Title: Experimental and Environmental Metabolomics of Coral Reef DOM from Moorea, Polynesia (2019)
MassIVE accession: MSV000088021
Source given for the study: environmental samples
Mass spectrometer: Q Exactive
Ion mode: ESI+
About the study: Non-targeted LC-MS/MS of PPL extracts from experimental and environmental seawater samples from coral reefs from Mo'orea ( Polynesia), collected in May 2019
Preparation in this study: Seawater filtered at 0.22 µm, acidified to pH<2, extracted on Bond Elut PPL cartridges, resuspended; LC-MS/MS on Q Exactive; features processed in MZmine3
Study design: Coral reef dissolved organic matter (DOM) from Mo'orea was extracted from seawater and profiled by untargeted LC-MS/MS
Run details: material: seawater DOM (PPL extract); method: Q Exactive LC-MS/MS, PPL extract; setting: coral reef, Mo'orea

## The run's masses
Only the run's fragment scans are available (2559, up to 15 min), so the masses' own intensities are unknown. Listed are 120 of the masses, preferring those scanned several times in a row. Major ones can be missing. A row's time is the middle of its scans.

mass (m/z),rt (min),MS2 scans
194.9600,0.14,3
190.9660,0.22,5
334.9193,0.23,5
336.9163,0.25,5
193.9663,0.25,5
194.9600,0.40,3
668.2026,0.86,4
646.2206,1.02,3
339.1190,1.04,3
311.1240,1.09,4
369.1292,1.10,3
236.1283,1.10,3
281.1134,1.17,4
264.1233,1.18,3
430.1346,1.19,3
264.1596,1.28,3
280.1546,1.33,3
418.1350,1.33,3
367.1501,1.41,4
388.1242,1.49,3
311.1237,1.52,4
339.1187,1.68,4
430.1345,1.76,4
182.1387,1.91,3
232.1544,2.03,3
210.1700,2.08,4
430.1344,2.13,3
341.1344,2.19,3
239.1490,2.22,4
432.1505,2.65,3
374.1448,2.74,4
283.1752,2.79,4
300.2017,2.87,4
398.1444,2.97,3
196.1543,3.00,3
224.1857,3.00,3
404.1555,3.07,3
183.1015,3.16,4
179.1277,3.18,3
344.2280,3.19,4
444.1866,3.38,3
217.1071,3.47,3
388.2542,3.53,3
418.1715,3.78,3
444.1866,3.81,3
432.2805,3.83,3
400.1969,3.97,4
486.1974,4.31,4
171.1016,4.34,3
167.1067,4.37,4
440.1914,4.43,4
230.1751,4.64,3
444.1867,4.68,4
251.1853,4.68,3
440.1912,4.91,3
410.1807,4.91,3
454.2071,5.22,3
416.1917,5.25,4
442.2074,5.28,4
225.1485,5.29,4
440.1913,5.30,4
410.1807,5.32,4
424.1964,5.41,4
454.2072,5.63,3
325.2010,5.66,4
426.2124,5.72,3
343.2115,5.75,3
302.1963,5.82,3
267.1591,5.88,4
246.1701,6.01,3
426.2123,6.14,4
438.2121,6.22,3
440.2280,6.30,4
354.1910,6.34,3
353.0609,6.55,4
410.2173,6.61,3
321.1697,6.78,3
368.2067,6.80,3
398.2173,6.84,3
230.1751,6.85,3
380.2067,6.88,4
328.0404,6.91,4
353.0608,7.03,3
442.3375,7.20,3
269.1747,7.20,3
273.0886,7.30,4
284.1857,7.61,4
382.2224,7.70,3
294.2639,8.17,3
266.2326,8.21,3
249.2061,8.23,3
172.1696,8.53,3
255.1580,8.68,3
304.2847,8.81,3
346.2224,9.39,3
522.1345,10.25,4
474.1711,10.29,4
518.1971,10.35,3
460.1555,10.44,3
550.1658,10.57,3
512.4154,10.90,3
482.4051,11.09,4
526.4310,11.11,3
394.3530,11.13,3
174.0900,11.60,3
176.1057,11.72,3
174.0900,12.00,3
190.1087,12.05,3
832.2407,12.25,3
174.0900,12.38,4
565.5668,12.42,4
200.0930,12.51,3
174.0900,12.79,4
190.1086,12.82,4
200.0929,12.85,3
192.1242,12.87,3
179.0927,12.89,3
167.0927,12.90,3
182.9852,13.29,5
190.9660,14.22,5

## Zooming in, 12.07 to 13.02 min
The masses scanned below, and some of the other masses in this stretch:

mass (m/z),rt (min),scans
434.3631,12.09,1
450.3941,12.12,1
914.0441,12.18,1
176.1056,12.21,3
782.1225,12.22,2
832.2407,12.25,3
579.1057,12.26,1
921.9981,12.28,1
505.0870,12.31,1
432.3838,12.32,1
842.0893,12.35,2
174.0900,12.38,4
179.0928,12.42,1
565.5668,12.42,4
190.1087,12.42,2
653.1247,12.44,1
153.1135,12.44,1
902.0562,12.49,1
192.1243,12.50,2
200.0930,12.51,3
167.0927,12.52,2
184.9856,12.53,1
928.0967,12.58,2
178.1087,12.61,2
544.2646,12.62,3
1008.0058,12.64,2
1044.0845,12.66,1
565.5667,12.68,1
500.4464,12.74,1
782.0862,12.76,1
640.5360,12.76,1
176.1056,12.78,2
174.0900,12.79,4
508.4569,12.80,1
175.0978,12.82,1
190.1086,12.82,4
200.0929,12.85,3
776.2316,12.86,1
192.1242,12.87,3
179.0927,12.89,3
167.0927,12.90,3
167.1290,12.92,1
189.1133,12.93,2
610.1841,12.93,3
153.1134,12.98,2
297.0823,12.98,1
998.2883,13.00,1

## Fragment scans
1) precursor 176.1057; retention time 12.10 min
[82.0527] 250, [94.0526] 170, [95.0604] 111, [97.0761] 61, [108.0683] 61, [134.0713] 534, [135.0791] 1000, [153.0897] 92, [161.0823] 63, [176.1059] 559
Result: By mass alone: 161.0823 C8H9N4+, 134.0713 C7H8N3+.

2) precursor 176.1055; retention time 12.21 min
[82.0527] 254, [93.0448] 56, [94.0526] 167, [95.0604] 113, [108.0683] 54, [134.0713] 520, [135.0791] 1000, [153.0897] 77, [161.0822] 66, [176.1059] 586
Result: By mass alone: 161.0822 C8H9N4+, 134.0713 C7H8N3+.

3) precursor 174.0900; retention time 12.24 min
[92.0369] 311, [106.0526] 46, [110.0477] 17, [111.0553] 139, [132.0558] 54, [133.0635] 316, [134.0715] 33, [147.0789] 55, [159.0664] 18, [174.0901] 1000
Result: Neutral losses: HCN to 147.0789. By mass alone: 159.0664 C8H7N4+, 134.0715 C7H8N3+, 132.0558 C7H6N3+.

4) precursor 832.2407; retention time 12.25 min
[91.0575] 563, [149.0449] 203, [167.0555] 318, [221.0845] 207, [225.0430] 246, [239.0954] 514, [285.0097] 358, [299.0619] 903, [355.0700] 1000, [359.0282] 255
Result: Likely siloxane background ion.

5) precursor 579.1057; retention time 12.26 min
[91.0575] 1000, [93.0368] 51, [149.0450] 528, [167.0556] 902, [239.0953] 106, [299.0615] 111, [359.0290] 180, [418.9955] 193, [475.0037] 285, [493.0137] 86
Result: Likely siloxane background ion.

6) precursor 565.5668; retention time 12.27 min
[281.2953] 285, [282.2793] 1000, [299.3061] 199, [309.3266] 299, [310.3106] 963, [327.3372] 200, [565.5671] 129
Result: Likely N-[2-(hexadecanoylamino)ethyl]octadecanamide, CCCCCCCCCCCCCCCCCC(=O)NCCNC(=O)CCCCCCCCCCCCCCC or a close isomer (C36H72N2O2, [M+H]+). Likely class: Fatty Acyls.
Assigned peaks: 281.2953 = C18H37N2+ | 282.2793 = C18H36NO+ | 299.3061 = C18H39N2O+ | 309.3266 = C20H41N2+ | 310.3106 = C20H40NO+ | 327.3372 = C20H43N2O+ | 565.5671 = C36H73N2O2+ (precursor)

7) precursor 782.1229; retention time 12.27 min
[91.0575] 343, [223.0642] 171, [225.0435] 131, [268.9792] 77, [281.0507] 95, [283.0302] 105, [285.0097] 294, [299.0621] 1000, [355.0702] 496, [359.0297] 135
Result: Likely siloxane background ion.

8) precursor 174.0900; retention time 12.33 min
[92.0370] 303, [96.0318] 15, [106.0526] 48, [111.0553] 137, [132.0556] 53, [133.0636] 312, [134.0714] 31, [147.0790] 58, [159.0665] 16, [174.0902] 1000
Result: Neutral losses: HCN to 147.0790. By mass alone: 159.0665 C8H7N4+, 134.0714 C7H8N3+, 132.0556 C7H6N3+.

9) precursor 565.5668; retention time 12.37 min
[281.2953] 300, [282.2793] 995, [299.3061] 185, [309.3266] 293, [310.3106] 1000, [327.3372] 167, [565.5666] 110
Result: Likely N-[2-(hexadecanoylamino)ethyl]octadecanamide, CCCCCCCCCCCCCCCCCC(=O)NCCNC(=O)CCCCCCCCCCCCCCC or a close isomer (C36H72N2O2, [M+H]+).
Assigned peaks: 281.2953 = C18H37N2+ | 282.2793 = C18H36NO+ | 299.3061 = C18H39N2O+ | 309.3266 = C20H41N2+ | 310.3106 = C20H40NO+ | 327.3372 = C20H43N2O+ | 565.5666 = C36H73N2O2+ (precursor)

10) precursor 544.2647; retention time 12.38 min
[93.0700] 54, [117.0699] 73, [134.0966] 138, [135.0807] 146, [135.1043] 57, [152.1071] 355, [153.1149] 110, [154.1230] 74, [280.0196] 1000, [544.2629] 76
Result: By mass alone: 154.1230 C9H16NO+, 152.1071 C9H14NO+, 135.0807 C9H11O+, 134.0966 C9H12N+, 117.0699 C9H9+, 93.0700 C7H9+.

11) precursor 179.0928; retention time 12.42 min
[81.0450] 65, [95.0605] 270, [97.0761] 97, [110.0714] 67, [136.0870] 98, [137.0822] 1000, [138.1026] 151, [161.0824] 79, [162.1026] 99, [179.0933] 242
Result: C8H11N4O+; most likely C8H10N4O as [M+H]+. No structure assigned.
Assigned peaks: 81.0450 = C4H5N2+ loss of C4H6N2O | 95.0605 = C5H7N2+ loss of C3H4N2O | 97.0761 = C5H9N2+ loss of C3H2N2O | 110.0714 = C5H8N3+ loss of C3H3NO | 136.0870 = C7H10N3+ loss of HNCO | 137.0822 = C6H9N4+ loss of C2H2O | 161.0824 = C8H9N4+ loss of H2O | 179.0933 = C8H11N4O+ (precursor)

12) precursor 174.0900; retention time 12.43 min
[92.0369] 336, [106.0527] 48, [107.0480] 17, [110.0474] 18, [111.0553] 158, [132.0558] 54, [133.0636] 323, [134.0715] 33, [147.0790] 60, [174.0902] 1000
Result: Neutral losses: HCN to 147.0790. By mass alone: 134.0715 C7H8N3+, 132.0558 C7H6N3+.

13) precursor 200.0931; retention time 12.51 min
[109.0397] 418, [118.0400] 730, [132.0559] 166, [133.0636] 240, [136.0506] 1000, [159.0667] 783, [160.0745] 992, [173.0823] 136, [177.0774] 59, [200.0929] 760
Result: Ion formula C10H10N5+; adduct and structure open.
Assigned peaks: 118.0400 = C6H4N3+ loss of C4H6N2 | 132.0559 = C7H6N3+ loss of C3H4N2 | 133.0636 = C7H7N3+• | 159.0667 = C8H7N4+ loss of C2H3N | 160.0745 = C8H8N4+• | 173.0823 = C9H9N4+ loss of HCN | 200.0929 = C10H10N5+ (precursor)

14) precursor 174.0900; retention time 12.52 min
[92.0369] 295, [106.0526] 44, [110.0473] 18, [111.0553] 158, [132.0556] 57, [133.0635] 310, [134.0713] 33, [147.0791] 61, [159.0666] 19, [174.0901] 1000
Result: Neutral losses: HCN to 147.0791. By mass alone: 159.0666 C8H7N4+, 134.0713 C7H8N3+, 132.0556 C7H6N3+.

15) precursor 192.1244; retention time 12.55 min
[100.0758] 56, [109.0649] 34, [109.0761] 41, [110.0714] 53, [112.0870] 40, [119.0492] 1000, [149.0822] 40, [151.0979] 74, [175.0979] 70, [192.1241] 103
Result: Tentative composition C9H14N5+.

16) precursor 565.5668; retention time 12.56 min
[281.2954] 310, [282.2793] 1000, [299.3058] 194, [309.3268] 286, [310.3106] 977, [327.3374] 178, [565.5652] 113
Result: Likely N-[2-(hexadecanoylamino)ethyl]octadecanamide, CCCCCCCCCCCCCCCCCC(=O)NCCNC(=O)CCCCCCCCCCCCCCC or a close isomer (C36H72N2O2, [M+H]+). Likely class: Fatty Acyls.
Assigned peaks: 281.2954 = C18H37N2+ | 282.2793 = C18H36NO+ | 299.3058 = C18H39N2O+ | 309.3268 = C20H41N2+ | 310.3106 = C20H40NO+ | 327.3374 = C20H43N2O+ | 565.5652 = C36H73N2O2+ (precursor)

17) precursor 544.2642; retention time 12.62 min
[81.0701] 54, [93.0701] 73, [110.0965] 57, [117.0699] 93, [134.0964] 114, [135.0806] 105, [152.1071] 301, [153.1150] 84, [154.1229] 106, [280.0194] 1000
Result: By mass alone: 154.1229 C9H16NO+, 152.1071 C9H14NO+, 135.0806 C9H11O+, 134.0964 C9H12N+, 117.0699 C9H9+, 110.0965 C7H12N+, 93.0701 C7H9+, 81.0701 C6H9+.

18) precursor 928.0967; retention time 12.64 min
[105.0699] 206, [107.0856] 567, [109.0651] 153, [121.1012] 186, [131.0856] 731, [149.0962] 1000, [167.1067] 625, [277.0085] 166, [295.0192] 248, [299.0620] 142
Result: By mass alone: 167.1067 C10H15O2+, 149.0962 C10H13O+, 131.0856 C10H11+, 121.1012 C9H13+, 109.0651 C7H9O+, 107.0856 C8H11+, 105.0699 C8H9+.

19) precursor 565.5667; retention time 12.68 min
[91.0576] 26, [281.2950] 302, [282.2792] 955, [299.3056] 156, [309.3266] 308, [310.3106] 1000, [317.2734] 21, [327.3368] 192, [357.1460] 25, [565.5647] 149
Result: Likely N-[2-(hexadecanoylamino)ethyl]octadecanamide, CCCCCCCCCCCCCCCCCC(=O)NCCNC(=O)CCCCCCCCCCCCCCC or a close isomer (C36H72N2O2, [M+H]+). Likely class: Fatty Acyls.
Assigned peaks: 281.2950 = C18H37N2+ | 282.2792 = C18H36NO+ | 299.3056 = C18H39N2O+ | 309.3266 = C20H41N2+ | 310.3106 = C20H40NO+ | 327.3368 = C20H43N2O+ | 565.5647 = C36H73N2O2+ (precursor)

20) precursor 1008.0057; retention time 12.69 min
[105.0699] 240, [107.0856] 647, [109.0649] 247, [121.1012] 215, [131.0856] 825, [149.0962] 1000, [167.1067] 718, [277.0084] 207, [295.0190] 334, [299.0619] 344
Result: By mass alone: 167.1067 C10H15O2+, 149.0962 C10H13O+, 131.0856 C10H11+, 121.1012 C9H13+, 109.0649 C7H9O+, 107.0856 C8H11+, 105.0699 C8H9+.

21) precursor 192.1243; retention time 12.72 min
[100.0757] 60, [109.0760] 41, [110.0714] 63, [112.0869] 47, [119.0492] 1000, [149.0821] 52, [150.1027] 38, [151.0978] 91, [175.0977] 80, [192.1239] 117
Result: Tentative composition C9H14N5+.

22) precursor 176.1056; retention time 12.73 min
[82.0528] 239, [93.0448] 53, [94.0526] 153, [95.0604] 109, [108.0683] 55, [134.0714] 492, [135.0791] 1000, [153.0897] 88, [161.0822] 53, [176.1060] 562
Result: By mass alone: 161.0822 C8H9N4+, 134.0714 C7H8N3+.

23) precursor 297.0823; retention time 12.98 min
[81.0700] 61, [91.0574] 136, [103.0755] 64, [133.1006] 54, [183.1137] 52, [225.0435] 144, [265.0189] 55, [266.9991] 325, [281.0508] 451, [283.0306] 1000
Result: Probably not a sample metabolite as such: iron adduct ion, FeC10H25O4S+.

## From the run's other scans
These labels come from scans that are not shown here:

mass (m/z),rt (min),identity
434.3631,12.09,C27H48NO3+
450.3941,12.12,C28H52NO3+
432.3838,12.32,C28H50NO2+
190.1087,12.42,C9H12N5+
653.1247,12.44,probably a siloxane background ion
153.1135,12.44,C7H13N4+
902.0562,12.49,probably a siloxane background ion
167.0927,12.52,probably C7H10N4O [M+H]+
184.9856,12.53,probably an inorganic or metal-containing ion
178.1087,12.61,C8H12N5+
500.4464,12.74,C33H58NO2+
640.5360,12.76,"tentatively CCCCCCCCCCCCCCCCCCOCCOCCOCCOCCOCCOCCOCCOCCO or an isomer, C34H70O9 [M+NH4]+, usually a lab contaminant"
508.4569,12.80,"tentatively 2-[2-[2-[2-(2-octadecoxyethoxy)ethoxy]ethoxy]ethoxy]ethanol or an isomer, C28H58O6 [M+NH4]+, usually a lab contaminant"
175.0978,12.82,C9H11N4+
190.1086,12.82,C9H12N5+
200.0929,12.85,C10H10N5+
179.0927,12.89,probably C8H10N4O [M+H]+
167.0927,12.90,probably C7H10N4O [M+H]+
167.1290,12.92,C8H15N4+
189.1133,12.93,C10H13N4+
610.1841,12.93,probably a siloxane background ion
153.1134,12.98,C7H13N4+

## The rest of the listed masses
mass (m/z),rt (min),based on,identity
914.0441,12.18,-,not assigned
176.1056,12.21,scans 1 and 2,not assigned
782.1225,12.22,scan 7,probably a siloxane background ion
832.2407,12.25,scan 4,probably a siloxane background ion
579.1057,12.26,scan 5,probably a siloxane background ion
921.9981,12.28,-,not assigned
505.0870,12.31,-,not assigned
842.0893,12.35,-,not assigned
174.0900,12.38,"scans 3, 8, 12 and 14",not assigned
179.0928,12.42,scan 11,probably C8H10N4O [M+H]+
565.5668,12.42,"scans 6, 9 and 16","likely N-[2-(hexadecanoylamino)ethyl]octadecanamide or an isomer, C36H72N2O2 [M+H]+, usually a lab contaminant"
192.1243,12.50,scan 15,tentatively C9H14N5+
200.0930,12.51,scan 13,C10H10N5+
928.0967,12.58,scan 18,not assigned
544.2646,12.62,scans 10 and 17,not assigned
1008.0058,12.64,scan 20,not assigned
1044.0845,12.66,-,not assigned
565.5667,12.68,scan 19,"likely N-[2-(hexadecanoylamino)ethyl]octadecanamide or an isomer, C36H72N2O2 [M+H]+, usually a lab contaminant"
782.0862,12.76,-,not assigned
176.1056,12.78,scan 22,not assigned
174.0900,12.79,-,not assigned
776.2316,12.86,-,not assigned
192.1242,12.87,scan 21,tentatively C9H14N5+
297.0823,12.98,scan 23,probably an iron adduct ion
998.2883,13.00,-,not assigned